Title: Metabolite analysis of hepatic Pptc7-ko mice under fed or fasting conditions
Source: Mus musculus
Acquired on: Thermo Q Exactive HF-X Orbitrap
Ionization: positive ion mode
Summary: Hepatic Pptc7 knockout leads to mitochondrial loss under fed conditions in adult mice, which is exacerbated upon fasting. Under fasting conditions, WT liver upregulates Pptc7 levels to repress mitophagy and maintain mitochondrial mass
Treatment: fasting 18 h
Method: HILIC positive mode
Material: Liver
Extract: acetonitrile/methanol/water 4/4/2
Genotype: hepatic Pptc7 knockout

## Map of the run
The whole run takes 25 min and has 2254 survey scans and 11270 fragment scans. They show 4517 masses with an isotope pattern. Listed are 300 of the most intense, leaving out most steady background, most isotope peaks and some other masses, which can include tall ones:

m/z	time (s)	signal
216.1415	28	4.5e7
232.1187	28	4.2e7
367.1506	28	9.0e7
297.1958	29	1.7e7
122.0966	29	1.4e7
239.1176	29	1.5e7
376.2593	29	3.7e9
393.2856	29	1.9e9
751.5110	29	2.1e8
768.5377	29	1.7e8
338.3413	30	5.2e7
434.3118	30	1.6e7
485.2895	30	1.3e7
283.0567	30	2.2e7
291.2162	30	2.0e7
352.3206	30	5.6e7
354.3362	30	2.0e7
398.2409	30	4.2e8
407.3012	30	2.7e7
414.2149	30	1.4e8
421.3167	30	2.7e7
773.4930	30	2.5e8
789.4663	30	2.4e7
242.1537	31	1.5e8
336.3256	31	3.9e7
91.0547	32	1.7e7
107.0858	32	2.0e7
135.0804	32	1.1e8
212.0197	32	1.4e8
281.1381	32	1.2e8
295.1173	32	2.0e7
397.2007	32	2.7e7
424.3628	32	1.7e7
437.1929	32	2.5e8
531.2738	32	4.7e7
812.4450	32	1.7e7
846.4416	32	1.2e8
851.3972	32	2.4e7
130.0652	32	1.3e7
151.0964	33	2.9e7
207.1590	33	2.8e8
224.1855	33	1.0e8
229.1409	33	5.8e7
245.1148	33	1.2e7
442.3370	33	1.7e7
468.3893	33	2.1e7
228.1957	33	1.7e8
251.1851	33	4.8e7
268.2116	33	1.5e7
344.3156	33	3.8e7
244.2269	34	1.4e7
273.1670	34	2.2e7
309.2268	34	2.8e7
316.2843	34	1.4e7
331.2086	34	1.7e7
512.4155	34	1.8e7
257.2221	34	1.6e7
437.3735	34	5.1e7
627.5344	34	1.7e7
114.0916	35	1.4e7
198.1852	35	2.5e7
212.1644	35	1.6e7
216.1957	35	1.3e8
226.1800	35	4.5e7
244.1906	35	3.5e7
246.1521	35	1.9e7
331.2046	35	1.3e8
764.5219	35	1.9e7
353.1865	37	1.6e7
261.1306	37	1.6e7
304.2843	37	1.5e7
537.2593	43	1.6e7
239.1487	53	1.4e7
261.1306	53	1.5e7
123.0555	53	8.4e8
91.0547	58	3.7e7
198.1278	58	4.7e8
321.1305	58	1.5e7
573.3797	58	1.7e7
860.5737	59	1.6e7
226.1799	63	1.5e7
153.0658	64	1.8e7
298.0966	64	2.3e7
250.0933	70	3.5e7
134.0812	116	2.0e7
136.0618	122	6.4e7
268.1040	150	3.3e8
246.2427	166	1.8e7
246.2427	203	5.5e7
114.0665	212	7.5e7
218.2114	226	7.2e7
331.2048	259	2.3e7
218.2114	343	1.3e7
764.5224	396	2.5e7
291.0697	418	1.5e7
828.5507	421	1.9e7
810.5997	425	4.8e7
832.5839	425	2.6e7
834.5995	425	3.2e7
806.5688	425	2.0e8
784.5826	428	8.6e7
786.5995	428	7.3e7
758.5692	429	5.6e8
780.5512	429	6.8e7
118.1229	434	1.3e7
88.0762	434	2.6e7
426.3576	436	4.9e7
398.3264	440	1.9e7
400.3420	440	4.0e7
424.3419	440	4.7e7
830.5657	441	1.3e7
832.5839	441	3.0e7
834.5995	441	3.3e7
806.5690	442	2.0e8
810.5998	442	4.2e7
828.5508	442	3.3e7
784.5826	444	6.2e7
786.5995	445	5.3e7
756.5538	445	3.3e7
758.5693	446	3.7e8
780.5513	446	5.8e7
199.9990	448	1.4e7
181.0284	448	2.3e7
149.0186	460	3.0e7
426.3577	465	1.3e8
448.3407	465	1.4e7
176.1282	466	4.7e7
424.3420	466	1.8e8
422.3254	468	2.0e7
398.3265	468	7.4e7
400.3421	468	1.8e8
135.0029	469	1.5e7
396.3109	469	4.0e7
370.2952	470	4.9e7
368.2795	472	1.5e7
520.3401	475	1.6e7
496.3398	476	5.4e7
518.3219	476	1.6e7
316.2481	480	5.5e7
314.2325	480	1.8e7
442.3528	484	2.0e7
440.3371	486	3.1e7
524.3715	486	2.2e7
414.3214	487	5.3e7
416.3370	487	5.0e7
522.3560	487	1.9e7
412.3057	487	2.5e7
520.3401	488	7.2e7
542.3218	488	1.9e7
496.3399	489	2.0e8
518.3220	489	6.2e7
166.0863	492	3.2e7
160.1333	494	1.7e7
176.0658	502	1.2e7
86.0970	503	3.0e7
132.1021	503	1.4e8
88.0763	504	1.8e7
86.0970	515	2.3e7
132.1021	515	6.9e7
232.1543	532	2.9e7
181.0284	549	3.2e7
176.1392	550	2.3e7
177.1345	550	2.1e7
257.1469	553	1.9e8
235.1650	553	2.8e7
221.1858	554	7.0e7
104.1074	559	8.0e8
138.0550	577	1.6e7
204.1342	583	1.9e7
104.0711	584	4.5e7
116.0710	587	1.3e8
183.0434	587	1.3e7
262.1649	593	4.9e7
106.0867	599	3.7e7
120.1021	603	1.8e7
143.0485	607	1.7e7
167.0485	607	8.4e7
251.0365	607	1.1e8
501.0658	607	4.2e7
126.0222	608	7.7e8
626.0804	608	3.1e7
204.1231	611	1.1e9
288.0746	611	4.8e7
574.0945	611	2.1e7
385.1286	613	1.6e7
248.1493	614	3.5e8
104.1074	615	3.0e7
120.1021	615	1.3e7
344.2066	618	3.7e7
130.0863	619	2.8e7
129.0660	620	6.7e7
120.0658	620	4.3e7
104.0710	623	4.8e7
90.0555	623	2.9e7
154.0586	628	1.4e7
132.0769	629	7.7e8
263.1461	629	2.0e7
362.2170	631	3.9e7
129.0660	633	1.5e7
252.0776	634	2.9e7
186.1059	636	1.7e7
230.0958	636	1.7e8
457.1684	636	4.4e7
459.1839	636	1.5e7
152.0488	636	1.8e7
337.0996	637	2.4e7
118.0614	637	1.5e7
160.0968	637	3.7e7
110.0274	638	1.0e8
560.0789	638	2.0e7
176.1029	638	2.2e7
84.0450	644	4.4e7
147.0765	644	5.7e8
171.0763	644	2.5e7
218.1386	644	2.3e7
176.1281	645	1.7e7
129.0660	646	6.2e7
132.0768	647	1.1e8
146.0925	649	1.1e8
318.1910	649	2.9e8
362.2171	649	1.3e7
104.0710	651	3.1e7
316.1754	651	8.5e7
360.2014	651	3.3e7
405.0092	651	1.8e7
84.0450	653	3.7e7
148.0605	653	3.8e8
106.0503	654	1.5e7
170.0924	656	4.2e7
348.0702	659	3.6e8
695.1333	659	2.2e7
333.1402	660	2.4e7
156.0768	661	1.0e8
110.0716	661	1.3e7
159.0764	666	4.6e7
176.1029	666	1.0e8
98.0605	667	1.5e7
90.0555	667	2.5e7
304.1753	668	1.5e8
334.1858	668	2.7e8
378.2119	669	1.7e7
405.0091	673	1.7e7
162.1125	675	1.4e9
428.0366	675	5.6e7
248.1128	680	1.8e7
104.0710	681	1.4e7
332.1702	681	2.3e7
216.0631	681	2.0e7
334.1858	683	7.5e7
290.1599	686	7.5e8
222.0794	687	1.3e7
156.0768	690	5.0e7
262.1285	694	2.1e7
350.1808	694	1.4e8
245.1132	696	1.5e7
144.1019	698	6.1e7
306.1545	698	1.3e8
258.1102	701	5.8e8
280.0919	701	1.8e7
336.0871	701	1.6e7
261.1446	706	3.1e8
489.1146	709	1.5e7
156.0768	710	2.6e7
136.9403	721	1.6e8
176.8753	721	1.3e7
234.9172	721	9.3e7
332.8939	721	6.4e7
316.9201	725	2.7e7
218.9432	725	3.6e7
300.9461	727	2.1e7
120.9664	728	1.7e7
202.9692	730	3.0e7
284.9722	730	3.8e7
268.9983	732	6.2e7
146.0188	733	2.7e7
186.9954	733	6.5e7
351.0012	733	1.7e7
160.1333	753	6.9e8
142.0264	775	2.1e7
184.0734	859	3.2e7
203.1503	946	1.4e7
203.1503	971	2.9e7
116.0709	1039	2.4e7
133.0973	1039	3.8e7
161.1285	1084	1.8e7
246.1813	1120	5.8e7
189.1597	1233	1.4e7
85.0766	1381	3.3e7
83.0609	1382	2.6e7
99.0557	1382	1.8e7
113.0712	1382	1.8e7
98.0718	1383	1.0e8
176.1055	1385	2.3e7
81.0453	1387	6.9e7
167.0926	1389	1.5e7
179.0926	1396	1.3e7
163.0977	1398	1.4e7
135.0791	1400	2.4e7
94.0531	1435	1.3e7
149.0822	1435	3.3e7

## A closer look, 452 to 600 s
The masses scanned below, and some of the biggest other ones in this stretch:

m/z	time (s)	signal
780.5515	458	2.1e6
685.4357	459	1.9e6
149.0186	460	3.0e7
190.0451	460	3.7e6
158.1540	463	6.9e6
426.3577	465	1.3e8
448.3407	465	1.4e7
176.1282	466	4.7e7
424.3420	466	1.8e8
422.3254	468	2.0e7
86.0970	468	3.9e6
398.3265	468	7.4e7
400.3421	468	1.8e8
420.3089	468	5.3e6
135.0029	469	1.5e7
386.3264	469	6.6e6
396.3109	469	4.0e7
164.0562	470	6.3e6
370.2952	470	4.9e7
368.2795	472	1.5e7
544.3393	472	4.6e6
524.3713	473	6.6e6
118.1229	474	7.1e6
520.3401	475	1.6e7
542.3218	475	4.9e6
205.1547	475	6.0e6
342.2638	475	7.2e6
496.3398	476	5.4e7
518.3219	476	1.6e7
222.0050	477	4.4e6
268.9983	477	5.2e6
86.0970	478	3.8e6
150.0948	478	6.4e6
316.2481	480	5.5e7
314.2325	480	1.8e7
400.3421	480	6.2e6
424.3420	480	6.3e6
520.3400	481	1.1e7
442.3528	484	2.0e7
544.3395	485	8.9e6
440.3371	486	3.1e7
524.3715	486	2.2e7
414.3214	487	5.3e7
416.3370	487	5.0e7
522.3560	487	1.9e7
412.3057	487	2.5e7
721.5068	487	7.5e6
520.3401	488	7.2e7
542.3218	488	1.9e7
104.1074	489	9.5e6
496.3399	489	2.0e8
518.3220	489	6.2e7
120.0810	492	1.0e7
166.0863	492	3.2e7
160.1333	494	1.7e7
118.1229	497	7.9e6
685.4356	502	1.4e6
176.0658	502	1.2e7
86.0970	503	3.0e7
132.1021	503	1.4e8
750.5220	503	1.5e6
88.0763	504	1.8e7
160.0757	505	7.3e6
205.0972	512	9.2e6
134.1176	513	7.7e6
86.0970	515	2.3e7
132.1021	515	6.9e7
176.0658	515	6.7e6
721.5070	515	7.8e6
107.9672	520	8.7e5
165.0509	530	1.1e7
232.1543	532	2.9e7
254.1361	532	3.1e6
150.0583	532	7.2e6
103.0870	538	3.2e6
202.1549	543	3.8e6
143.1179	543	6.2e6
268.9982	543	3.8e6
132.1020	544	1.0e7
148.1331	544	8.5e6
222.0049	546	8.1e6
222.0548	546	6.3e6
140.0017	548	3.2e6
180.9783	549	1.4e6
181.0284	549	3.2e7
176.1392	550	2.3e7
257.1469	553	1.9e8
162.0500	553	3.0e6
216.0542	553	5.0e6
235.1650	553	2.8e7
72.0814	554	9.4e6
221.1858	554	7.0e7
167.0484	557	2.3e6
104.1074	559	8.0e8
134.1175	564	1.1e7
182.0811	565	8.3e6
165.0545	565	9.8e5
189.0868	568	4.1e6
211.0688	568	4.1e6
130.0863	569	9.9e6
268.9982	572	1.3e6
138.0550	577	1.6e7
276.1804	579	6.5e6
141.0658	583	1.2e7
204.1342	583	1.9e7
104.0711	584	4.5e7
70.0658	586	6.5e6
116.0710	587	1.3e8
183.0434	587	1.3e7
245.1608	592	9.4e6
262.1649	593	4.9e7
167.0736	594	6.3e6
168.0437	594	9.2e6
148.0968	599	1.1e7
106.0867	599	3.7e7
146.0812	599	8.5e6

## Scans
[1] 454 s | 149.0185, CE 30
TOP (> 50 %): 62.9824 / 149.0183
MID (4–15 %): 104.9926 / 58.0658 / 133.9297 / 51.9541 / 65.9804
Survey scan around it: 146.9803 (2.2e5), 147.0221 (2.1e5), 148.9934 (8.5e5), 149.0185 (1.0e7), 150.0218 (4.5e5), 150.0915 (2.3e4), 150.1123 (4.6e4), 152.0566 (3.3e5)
Likely inorganic or metal-containing ion. Estimated probability 0.80.

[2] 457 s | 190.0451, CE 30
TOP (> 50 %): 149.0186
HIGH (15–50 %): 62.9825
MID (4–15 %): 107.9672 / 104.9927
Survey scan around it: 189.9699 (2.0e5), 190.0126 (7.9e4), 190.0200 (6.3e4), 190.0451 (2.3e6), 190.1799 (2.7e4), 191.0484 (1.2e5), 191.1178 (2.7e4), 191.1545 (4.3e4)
Tentative formulas, best first: C8H13ClNS+, score 0.47. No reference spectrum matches.

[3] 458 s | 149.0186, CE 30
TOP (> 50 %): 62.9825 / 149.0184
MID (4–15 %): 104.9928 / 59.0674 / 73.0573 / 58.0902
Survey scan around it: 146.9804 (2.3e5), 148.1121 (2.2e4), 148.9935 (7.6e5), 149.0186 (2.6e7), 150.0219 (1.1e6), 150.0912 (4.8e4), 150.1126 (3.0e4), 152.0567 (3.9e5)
Likely inorganic or metal-containing ion. A better scan would help confirm this. Estimated probability 0.78.

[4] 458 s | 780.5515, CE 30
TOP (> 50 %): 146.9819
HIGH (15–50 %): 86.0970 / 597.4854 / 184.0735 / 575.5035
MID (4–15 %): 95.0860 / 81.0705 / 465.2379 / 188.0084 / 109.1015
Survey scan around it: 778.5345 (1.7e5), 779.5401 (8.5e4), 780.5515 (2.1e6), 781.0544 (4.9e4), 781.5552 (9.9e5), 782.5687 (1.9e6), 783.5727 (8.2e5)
Ion C42H80NNaO8P+, likely [M+Na]+ of C42H80NO8P; structure open. Estimated probability 0.82.
Peak formulas, by exact mass:
- m/z 81.0705 C6H9+
- m/z 86.0970 C5H12N+
- m/z 95.0860 C7H11+
- m/z 109.1015 C8H13+
- m/z 146.9819 C2H5NaO4P+
- m/z 188.0084 C4H8NNaO4P+
- m/z 465.2379 C23H39NaO6P+
- m/z 597.4854 C37H66NaO4+

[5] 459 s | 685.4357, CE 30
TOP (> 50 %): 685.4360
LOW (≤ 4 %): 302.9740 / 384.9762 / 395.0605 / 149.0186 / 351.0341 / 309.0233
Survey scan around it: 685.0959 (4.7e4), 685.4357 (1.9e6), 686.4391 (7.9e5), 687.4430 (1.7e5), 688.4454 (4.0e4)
The ion is C42H63NaO4P+. Another ion of the same compound would help confirm this.

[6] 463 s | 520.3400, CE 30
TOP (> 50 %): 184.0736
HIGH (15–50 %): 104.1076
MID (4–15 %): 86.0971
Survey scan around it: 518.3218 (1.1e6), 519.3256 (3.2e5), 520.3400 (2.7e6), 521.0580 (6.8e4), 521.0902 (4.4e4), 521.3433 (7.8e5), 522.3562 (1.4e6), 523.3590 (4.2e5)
Fragments are those of a lysophosphatidylcholine. Mass fits LPC 18:2, C26H50NO7P, as [M+H]+.
Peak formulas, by exact mass:
- m/z 86.0971 C5H12N+
- m/z 104.1076 C5H14NO+
- m/z 184.0736 C5H15NO4P+

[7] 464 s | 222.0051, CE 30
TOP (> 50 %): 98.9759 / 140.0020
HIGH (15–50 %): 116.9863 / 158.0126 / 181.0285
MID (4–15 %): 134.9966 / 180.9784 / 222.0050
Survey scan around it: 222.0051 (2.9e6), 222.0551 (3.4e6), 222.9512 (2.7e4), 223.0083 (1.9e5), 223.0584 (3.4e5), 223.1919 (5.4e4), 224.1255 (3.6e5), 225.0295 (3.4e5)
Likely calcium adduct ion: CaC6H9NO4Na+. Estimated probability 0.94. The spectrum may be mixed.

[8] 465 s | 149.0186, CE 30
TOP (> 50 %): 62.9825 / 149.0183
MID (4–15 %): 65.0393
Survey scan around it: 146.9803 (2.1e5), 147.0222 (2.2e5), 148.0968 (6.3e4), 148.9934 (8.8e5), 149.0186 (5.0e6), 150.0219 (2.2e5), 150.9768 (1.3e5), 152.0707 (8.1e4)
Likely inorganic or metal-containing ion. A better scan would help confirm this. Estimated probability 0.78.

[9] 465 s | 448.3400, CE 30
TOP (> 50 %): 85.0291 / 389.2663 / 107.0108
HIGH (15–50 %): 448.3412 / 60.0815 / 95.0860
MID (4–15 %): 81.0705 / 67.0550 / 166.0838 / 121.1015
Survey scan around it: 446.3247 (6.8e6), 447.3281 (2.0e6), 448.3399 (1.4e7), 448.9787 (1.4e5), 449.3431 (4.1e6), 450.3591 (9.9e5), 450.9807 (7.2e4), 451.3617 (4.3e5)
Likely the lipid CAR 18:1 (C25H47NO4, [M+Na]+). Estimated probability 0.73.
Peak formulas, by exact mass:
- m/z 60.0815 C3H10N+
- m/z 67.0550 C5H7+
- m/z 81.0705 C6H9+
- m/z 85.0291 C4H5O2+
- m/z 95.0860 C7H11+
- m/z 107.0108 C4H4NaO2+
- m/z 121.1015 C9H13+
- m/z 166.0838 C7H13NNaO2+
- m/z 389.2663 C22H38NaO4+
- m/z 448.3412 C25H47NNaO4+ precursor

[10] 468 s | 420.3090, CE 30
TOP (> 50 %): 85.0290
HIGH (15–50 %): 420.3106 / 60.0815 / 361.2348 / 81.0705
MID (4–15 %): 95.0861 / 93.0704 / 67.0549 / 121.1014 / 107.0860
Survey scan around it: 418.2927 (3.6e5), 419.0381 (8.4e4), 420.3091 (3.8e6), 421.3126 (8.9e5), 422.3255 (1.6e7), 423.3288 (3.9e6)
Likely the lipid CAR 16:1 (C23H43NO4, [M+Na]+). Another ion of the same compound would help confirm this. Estimated probability 0.88.
Peak formulas, by exact mass:
- m/z 60.0815 C3H10N+
- m/z 67.0549 C5H7+
- m/z 81.0705 C6H9+
- m/z 85.0290 C4H5O2+
- m/z 93.0704 C7H9+
- m/z 95.0861 C7H11+
- m/z 107.0860 C8H11+
- m/z 121.1014 C9H13+
- m/z 420.3106 C23H43NNaO4+ precursor

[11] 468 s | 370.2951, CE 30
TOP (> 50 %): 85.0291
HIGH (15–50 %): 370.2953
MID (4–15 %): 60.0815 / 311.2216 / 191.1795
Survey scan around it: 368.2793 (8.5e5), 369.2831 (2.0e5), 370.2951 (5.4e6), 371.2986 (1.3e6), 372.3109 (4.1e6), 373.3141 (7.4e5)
Ion C21H40NO4+, likely [M]+ of C21H40NO4; structure open. Estimated probability 0.89.
Peak formulas, by exact mass:
- m/z 60.0815 C3H10N+
- m/z 85.0291 C4H5O2+
- m/z 191.1795 C14H23+
- m/z 370.2953 C21H40NO4+ precursor

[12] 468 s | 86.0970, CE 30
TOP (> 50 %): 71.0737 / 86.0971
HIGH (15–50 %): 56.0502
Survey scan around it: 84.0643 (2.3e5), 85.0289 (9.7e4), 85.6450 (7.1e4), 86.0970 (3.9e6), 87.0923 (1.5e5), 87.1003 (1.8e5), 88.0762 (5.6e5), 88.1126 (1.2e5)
Ion formula probably C5H12N+. Estimated probability 0.84.
Chance of each structure:
- n,n,n-trimethylethenaminium, C=C[N+](C)(C)C as [M]+ (0.17)
- diethyl(methanidylidene)azanium, [CH-]=[N+](CC)CC as [M+H]+ (0.07)
- N-ethenyl-N-methylethanamine, C=CN(C)CC as [M+H]+ (0.03)
- none of these (0.73)
Peak formulas, by exact mass:
- m/z 56.0502 C3H6N+
- m/z 86.0971 C5H12N+ precursor

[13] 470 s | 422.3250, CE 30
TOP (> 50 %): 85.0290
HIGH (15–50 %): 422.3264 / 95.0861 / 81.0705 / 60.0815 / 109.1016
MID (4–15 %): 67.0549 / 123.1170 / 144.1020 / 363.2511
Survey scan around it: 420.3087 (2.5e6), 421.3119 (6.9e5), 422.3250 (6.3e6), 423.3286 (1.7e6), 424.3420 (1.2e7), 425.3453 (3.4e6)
Ion C23H45NNaO4+, likely [M+Na]+ of C23H45NO4; structure open. Another ion of the same compound would help confirm this. Estimated probability 0.89.
Peak formulas, by exact mass:
- m/z 60.0815 C3H10N+
- m/z 67.0549 C5H7+
- m/z 81.0705 C6H9+
- m/z 85.0290 C4H5O2+
- m/z 95.0861 C7H11+
- m/z 109.1016 C8H13+
- m/z 123.1170 C9H15+
- m/z 144.1020 C7H14NO2+
- m/z 363.2511 C20H36NaO4+
- m/z 422.3264 C23H45NNaO4+ precursor

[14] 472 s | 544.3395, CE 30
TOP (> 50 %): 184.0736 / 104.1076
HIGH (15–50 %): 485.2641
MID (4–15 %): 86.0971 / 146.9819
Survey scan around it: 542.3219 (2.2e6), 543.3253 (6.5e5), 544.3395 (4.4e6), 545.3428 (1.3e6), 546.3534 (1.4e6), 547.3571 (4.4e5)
Ion formula probably C26H52NNaO7P+. Estimated probability 0.81.
Peak formulas, by exact mass:
- m/z 86.0971 C5H12N+
- m/z 104.1076 C5H14NO+
- m/z 146.9819 C2H5NaO4P+
- m/z 485.2641 C23H43NaO7P+

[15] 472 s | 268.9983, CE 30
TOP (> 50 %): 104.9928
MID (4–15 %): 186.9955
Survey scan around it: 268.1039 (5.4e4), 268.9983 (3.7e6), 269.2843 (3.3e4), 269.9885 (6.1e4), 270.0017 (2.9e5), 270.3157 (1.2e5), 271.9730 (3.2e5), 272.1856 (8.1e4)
Likely salt cluster ion: C6H9O6Na4+. A better scan would help confirm this. Estimated probability 0.95.

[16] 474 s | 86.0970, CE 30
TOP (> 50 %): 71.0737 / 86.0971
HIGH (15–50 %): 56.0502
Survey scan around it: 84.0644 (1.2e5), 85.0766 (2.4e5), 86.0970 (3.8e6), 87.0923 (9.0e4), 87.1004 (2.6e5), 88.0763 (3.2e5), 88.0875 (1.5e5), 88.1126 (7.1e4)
Ion formula probably C5H12N+. Estimated probability 0.84.
Chance of each structure:
- n,n,n-trimethylethenaminium, C=C[N+](C)(C)C as [M]+ (0.17)
- diethyl(methanidylidene)azanium, [CH-]=[N+](CC)CC as [M+H]+ (0.07)
- N-ethenyl-N-methylethanamine, C=CN(C)CC as [M+H]+ (0.03)
- none of these (0.73)
Peak formulas, by exact mass:
- m/z 56.0502 C3H6N+
- m/z 86.0971 C5H12N+ precursor

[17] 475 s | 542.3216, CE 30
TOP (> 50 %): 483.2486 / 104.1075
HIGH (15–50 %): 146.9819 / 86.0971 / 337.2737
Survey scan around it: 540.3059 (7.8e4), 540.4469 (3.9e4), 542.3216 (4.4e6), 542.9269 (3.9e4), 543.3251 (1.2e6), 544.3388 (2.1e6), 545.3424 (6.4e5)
Comes out with scan 6, and together they fit one molecule, C26H50NO7P, as [M+H]+ there and [M+Na]+ here. That would make the ion C26H50NNaO7P+.
Peak formulas, by exact mass:
- m/z 86.0971 C5H12N+
- m/z 104.1075 C5H14NO+
- m/z 146.9819 C2H5NaO4P+
- m/z 483.2486 C23H41NaO7P+

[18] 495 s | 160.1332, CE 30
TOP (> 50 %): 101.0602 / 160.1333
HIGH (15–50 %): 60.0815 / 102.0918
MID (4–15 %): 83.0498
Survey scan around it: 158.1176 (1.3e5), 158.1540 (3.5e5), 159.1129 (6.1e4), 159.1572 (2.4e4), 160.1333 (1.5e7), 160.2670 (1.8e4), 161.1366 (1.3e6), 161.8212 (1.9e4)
Tentatively (2-hydroxy-4-oxopentyl)-trimethylazanium, CC(=O)CC(O)C[N+](C)(C)C (C8H18NO2, [M]+). Estimated probability 0.62.
Chance of each structure for C8H18NO2 [M]+:
- (2-hydroxy-4-oxopentyl)-trimethylazanium, CC(=O)CC(O)C[N+](C)(C)C (0.62)
- none of these (0.38)
Peak formulas, by exact mass:
- m/z 60.0815 C3H10N+
- m/z 83.0498 C5H7O+
- m/z 101.0602 C5H9O2+
- m/z 102.0918 C5H12NO+
- m/z 160.1333 C8H18NO2+ precursor

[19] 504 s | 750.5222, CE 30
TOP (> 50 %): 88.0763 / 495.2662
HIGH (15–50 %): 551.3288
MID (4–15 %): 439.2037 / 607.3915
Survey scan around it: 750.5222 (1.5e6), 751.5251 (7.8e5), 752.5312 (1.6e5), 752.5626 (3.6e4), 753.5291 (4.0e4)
Small ions: 88.0763 C4H10NO+. Tentative formulas, best first: C46H73NO5P+, score 0.35. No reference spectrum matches.

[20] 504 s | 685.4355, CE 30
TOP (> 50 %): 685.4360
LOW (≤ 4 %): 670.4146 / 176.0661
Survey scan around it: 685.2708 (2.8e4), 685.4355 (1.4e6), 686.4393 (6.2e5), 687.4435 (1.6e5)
Likely Tris(2,4-di-tert-butylphenyl)phosphate, CC(C)(C)c1ccc(OP(=O)(Oc2ccc(C(C)(C)C)cc2C(C)(C)C)Oc2ccc(C(C)(C)C)cc2C(C)(C)C)c(C(C)(C)C)c1 (C42H63O4P, [M+Na]+). Estimated probability 0.80. Class: Organic phosphoric acids and derivatives. Another ion of the same compound would help confirm this.
Peak formulas, by exact mass:
- m/z 670.4146 C41H60NaO4P+•
- m/z 685.4360 C42H63NaO4P+ precursor

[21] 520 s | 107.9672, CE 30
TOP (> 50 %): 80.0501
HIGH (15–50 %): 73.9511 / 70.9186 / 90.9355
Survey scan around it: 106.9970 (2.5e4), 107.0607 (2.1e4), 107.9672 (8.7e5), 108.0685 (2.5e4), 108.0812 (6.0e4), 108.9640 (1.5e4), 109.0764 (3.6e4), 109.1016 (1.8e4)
Likely inorganic or metal-containing ion. Estimated probability 0.65.

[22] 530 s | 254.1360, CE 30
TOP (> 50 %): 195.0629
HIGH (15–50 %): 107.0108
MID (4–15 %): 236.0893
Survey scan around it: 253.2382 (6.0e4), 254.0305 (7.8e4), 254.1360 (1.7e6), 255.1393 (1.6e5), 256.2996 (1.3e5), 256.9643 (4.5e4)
Ion C11H21NNaO4+, likely [M+Na]+ of C11H21NO4; structure open. Estimated probability 0.78.
Peak formulas, by exact mass:
- m/z 107.0108 C4H4NaO2+
- m/z 195.0629 C8H12NaO4+

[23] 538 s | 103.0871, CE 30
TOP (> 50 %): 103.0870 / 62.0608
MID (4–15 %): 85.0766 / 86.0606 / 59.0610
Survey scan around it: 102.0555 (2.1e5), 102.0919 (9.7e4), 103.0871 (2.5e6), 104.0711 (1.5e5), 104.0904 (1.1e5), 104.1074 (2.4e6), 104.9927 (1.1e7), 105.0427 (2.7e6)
Precursor loses NH3 to 86.0606, H2O to 85.0766. Small ions: 86.0606 C4H8NO+, 85.0766 C4H9N2+. No confident formula. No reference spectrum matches.

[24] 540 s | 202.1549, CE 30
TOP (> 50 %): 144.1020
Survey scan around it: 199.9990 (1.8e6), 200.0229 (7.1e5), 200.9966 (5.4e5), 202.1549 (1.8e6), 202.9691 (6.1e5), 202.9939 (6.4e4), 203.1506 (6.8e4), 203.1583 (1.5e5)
The ion is C9H20N3O2+. A better scan would help confirm this. Estimated probability 0.93.
Peak formulas, by exact mass:
- m/z 144.1020 C7H14NO2+

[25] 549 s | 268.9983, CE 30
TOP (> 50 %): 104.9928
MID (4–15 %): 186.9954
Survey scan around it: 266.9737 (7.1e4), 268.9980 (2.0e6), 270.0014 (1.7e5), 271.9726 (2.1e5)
Likely salt cluster ion: C6H9O6Na4+. A better scan would help confirm this. Estimated probability 0.95.

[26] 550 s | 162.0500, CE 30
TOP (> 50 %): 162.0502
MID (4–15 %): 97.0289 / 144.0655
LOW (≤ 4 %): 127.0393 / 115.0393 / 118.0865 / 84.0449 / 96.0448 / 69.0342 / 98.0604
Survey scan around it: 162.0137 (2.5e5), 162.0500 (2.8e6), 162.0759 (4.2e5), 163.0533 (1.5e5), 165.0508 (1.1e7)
Small ions: 96.0448 C5H6NO+, 84.0449 C4H6NO+. Commonly read as 84.0449 (glutamate or glutamine fragment), though other structures fit. No confident formula. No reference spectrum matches.

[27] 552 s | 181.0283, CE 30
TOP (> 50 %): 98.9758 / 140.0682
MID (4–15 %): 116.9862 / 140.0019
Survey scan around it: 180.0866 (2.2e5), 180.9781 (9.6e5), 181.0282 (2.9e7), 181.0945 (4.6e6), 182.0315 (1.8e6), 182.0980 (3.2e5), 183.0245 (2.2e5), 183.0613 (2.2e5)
Likely calcium adduct ion: CaC6H9N2O2+. A better scan would help confirm this. Estimated probability 0.88.

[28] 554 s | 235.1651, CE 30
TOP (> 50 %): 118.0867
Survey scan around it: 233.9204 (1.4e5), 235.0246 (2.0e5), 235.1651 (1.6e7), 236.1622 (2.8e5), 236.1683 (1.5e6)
The ion is C10H23N2O4+. A better scan would help confirm this. Estimated probability 0.97.
Peak formulas, by exact mass:
- m/z 118.0867 C5H12NO2+

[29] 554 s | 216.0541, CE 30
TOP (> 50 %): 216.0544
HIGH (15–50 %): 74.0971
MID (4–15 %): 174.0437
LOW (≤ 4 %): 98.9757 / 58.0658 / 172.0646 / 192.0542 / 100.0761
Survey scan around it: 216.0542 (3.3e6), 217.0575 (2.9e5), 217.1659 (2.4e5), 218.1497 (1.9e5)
Precursor loses C2H2O to 174.0437. Small ions: 74.0971 C4H12N+. No confident formula. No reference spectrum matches.

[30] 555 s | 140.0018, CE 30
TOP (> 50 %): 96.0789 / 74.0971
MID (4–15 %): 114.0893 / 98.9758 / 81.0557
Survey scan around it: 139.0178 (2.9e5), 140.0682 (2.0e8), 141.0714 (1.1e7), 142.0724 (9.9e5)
Likely inorganic or metal-containing ion. A better scan would help confirm this. Estimated probability 0.78. The spectrum may be mixed.

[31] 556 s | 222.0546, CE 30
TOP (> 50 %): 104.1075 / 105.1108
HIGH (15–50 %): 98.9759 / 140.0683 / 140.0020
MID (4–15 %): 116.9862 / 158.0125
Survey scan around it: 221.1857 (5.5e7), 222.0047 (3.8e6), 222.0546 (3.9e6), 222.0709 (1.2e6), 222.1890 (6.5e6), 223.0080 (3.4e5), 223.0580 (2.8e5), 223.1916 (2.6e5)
Likely calcium adduct ion: CaC8H12N3O2+. A better scan would help confirm this. Estimated probability 0.69. The spectrum may be mixed.

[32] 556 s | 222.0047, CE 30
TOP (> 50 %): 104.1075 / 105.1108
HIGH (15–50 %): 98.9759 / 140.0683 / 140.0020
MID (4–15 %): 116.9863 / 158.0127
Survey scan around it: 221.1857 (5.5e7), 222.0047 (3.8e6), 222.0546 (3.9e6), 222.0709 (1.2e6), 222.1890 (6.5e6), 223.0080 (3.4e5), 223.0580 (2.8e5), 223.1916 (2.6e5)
Likely calcium adduct ion: CaC6H9NO4Na+. Estimated probability 0.60. The spectrum may be mixed.

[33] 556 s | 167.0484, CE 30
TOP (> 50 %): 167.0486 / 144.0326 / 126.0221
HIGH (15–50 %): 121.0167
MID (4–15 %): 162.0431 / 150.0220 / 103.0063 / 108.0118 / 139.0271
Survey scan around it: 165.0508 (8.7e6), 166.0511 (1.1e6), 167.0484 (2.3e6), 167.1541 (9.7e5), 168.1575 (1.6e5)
Ion formula probably C4H11N2O3S+. This spectrum alone may not be enough to confirm it.

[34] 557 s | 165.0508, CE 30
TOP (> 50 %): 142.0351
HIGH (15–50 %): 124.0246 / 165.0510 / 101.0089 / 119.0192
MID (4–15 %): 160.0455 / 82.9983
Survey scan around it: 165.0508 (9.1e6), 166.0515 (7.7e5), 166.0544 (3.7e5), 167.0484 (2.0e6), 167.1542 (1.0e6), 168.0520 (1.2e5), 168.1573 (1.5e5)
Likely magnesium adduct ion: MgC6H9N2O2+. Estimated probability 0.94.

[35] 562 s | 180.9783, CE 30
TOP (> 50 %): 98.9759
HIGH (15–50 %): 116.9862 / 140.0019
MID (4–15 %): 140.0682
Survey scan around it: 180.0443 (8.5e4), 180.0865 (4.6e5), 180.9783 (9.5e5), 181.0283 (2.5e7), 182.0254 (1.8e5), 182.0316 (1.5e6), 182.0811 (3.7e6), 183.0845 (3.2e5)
Likely inorganic or metal-containing ion. Estimated probability 0.80. The spectrum may be mixed.

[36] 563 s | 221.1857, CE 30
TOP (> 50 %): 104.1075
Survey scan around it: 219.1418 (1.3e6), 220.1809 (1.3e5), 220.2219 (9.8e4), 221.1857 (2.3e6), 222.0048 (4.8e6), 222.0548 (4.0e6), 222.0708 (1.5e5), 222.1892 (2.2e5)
Ion formula probably C10H25N2O3+. A better scan would help confirm this. Estimated probability 0.69.
Peak formulas, by exact mass:
- m/z 104.1075 C5H14NO+

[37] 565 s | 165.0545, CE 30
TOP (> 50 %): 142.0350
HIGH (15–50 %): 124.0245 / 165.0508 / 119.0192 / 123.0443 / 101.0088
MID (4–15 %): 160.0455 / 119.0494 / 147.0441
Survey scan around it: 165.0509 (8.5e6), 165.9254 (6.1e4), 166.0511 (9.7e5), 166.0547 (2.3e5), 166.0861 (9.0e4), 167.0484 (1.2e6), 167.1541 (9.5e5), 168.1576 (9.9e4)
The ion is C9H9O3+. Another ion of the same compound would help confirm this. Some main peaks are unassigned, so the spectrum may be mixed. The spectrum may be mixed.

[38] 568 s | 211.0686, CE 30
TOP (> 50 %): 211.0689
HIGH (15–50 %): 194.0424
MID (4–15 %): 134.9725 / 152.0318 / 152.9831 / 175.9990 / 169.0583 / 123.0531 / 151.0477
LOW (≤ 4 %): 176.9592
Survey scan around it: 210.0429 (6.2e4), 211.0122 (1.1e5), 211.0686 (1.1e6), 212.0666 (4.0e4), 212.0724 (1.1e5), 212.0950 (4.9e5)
Likely Aceglutamide, CC(=O)NC(CCC(N)=O)C(=O)O (C7H12N2O4, [M+Na]+). Estimated probability 0.86. Class: Carboxylic acids and derivatives.
Chance of each structure for C7H12N2O4 [M+Na]+:
- Aceglutamide, CC(=O)NC(CCC(N)=O)C(=O)O (0.86)
- none of these (0.14)
Peak formulas, by exact mass:
- m/z 123.0531 C4H8N2NaO+
- m/z 151.0477 C5H8N2NaO2+
- m/z 152.0318 C5H7NNaO3+
- m/z 169.0583 C5H10N2NaO3+
- m/z 194.0424 C7H9NNaO4+
- m/z 211.0689 C7H12N2NaO4+ precursor

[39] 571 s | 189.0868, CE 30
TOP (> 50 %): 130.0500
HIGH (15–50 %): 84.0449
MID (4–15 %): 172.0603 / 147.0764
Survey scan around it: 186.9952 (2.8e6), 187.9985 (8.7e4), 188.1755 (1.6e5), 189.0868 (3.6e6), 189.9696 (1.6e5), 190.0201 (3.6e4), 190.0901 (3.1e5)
Comes out with scan 38, and together they fit one molecule, C7H12N2O4, as [M+Na]+ there and [M+H]+ here. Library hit: Aceglutamide; C7H12N2O4; [M+H]+; CC(O)=NC(CCC(=N)O)C(=O)O.
Peak formulas, by exact mass:
- m/z 84.0449 C4H6NO+
- m/z 130.0500 C5H8NO3+
- m/z 147.0764 C5H11N2O3+
- m/z 172.0603 C7H10NO4+

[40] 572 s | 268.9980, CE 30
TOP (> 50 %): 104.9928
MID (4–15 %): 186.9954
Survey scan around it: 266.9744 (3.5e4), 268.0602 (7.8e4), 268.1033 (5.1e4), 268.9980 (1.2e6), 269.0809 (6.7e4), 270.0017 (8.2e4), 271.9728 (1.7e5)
Likely salt cluster ion: C6H9O6Na4+. A better scan would help confirm this. Estimated probability 0.95.

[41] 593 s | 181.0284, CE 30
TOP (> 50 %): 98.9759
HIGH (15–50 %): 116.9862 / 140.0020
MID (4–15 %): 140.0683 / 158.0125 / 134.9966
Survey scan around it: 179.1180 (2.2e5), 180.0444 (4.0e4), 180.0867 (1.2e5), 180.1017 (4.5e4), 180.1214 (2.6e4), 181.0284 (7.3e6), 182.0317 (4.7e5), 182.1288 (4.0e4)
Likely calcium adduct ion: CaC6H9N2O2+. Estimated probability 0.89.

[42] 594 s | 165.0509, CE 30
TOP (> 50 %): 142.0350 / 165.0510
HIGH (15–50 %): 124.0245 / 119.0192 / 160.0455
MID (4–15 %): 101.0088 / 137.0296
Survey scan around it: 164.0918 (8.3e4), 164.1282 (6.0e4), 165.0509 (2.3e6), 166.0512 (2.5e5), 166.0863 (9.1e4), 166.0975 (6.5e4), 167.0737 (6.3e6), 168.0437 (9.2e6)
Likely magnesium adduct ion: MgC6H9N2O2+. Estimated probability 0.94.

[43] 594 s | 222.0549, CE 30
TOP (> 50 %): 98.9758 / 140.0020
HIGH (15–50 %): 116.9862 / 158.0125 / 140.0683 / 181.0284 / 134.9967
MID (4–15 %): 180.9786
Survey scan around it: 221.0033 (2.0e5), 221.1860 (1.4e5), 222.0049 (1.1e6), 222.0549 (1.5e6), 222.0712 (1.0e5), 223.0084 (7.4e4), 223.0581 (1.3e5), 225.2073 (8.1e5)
Likely calcium adduct ion: CaC8H12N3O2+. Estimated probability 0.70.

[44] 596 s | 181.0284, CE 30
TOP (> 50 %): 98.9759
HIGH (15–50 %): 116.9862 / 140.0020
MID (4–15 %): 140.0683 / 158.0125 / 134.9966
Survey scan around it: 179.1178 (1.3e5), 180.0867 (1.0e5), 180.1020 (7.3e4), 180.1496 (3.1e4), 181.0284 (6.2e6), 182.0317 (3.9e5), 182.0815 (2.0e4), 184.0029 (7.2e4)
Likely calcium adduct ion: CaC6H9N2O2+. Estimated probability 0.89.

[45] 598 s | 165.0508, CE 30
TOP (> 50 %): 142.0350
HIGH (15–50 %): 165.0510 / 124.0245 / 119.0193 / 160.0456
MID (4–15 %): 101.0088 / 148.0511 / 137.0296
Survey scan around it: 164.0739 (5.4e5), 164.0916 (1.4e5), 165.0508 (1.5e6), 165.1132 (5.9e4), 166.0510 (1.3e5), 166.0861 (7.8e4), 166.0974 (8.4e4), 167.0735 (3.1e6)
Likely magnesium adduct ion: MgC6H9N2O2+. Estimated probability 0.94.

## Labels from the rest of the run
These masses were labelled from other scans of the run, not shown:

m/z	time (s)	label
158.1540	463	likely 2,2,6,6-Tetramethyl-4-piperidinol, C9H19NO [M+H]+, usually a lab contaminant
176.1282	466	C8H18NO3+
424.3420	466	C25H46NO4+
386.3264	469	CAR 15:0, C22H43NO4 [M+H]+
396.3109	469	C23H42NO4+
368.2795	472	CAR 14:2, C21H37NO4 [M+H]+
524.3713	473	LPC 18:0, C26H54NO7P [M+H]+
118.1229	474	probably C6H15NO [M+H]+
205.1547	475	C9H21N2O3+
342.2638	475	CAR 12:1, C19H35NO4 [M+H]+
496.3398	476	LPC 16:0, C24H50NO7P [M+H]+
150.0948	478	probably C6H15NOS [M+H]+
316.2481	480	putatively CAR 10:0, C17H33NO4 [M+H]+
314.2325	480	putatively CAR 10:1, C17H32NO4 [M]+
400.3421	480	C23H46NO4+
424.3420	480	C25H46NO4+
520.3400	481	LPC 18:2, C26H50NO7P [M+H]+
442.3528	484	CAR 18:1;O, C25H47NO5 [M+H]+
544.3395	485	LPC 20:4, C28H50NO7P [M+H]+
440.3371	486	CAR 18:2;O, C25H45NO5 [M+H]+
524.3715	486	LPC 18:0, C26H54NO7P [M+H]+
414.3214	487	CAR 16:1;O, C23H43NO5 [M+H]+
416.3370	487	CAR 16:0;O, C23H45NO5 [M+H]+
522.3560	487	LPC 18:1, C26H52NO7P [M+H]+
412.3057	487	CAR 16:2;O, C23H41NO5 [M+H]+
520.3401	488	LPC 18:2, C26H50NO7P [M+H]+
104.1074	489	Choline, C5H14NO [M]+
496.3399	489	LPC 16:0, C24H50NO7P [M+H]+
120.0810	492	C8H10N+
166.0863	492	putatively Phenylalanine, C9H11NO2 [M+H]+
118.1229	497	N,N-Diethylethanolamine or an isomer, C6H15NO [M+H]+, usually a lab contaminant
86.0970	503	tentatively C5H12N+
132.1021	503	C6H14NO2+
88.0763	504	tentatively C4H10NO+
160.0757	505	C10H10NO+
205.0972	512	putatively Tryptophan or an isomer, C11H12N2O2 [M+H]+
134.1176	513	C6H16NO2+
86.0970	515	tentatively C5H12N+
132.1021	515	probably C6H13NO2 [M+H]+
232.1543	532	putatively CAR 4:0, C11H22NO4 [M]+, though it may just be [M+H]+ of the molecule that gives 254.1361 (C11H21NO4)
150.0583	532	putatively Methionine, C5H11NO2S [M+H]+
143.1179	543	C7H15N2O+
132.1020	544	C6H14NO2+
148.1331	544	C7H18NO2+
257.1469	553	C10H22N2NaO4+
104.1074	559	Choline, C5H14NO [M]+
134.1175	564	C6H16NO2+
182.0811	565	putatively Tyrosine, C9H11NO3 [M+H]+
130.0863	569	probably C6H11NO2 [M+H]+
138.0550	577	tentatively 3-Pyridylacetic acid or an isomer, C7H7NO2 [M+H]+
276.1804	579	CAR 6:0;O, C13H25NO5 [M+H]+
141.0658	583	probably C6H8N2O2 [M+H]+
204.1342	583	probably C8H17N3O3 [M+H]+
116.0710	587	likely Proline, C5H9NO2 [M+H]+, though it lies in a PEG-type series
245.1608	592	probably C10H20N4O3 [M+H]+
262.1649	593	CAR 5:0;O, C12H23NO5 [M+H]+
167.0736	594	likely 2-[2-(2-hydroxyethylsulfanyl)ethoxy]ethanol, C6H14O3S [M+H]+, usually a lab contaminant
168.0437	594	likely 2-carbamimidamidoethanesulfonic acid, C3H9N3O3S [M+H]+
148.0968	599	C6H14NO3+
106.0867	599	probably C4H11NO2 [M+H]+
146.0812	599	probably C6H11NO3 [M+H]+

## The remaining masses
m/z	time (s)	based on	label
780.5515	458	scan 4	probably C42H80NO8P [M+Na]+
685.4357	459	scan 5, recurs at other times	probably C42H63NaO4P+ (perhaps background, or a peak's tail)
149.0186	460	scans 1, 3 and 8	probably an inorganic or metal-containing ion
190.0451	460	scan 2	unassigned
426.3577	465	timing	probably [M+H]+ of the molecule that gives 448.3407 (likely CAR 18:1)
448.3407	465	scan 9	likely CAR 18:1, C25H47NO4 [M+Na]+
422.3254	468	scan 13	probably C23H45NO4 [M+Na]+
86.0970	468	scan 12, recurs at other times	tentatively C5H12N+ (perhaps background, or a peak's tail)
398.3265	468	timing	probably [M+H]+ of the molecule that gives 420.3089 (likely CAR 16:1)
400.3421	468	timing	probably [M+H]+ of the molecule that gives 422.3254 (C23H45NO4)
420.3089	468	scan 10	likely CAR 16:1, C23H43NO4 [M+Na]+
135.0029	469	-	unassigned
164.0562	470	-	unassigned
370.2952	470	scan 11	probably C21H40NO4 [M]+
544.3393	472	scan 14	tentatively C26H52NNaO7P+
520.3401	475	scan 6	LPC 18:2, C26H50NO7P [M+H]+
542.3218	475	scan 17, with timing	probably [M+Na]+ of the molecule that gives 520.3401 (LPC 18:2)
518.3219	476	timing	probably [M+Na]+ of the molecule that gives 496.3398 (LPC 16:0)
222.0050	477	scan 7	probably a calcium adduct ion
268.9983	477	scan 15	probably a salt cluster ion
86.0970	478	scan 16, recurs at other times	tentatively C5H12N+ (perhaps background, or a peak's tail)
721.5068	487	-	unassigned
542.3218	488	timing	probably [M+Na]+ of the molecule that gives 520.3401 (LPC 18:2)
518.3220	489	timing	probably [M+Na]+ of the molecule that gives 496.3399 (LPC 16:0)
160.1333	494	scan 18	tentatively (2-hydroxy-4-oxopentyl)-trimethylazanium, C8H18NO2 [M]+
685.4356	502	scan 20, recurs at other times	likely Tris(2,4-di-tert-butylphenyl)phosphate, C42H63O4P [M+Na]+, usually a lab contaminant (perhaps background, or a peak's tail)
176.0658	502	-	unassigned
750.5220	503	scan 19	unassigned
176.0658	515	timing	probably [M+2Na-H]+ of the molecule that gives 132.1021 (C6H13NO2)
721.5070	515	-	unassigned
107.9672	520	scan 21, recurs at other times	probably an inorganic or metal-containing ion (perhaps background, or a peak's tail)
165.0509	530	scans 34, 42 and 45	probably a magnesium adduct ion
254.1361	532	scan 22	probably C11H21NO4 [M+Na]+
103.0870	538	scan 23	unassigned
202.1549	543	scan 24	probably C9H20N3O2+
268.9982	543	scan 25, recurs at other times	probably a salt cluster ion (perhaps background, or a peak's tail)
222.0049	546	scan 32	probably a calcium adduct ion
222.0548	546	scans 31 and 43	probably a calcium adduct ion
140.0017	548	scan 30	probably an inorganic or metal-containing ion
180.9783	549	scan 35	probably an inorganic or metal-containing ion
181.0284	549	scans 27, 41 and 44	probably a calcium adduct ion
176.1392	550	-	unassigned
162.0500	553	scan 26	unassigned
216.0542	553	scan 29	unassigned
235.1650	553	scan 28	probably C10H23N2O4+
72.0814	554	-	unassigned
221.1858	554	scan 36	tentatively C10H25N2O3+
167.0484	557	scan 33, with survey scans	probably an isotope peak of 165.0509, and not the ion that its scan alone suggests
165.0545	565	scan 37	probably C9H9O3+ (the spectrum may be mixed)
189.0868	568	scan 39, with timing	probably [M+H]+ of the molecule that gives 211.0688 (likely Aceglutamide)
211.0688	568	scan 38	likely Aceglutamide, C7H12N2O4 [M+Na]+
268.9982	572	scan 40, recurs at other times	probably a salt cluster ion (perhaps background, or a peak's tail)
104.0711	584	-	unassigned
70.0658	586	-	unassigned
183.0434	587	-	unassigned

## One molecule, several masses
- At 465 s, 2 masses probably come from one molecule, likely CAR 18:1 (C25H47NO4): 448.3407 [M+Na]+ and 426.3577 [M+H]+.
- At 468 s, 2 masses probably come from one molecule, C23H45NO4: 422.3254 [M+Na]+ and 400.3421 [M+H]+.
- At 468 s, 2 masses probably come from one molecule, likely CAR 16:1 (C23H43NO4): 420.3089 [M+Na]+ and 398.3265 [M+H]+.
- At 475 s, 2 masses probably come from one molecule, LPC 18:2 (C26H50NO7P): 520.3401 [M+H]+ and 542.3218 [M+Na]+.
- At 476 s, 2 masses probably come from one molecule, LPC 16:0 (C24H50NO7P): 496.3398 [M+H]+ and 518.3219 [M+Na]+.
- At 488 s, 2 masses probably come from one molecule, LPC 18:2 (C26H50NO7P): 520.3401 [M+H]+ and 542.3218 [M+Na]+.
- At 489 s, 2 masses probably come from one molecule, LPC 16:0 (C24H50NO7P): 496.3399 [M+H]+ and 518.3220 [M+Na]+.
- At 515 s, 2 masses probably come from one molecule, C6H13NO2: 132.1021 [M+H]+ and 176.0658 [M+2Na-H]+.
- At 568 s, 2 masses probably come from one molecule, likely Aceglutamide (C7H12N2O4): 211.0688 [M+Na]+ and 189.0868 [M+H]+.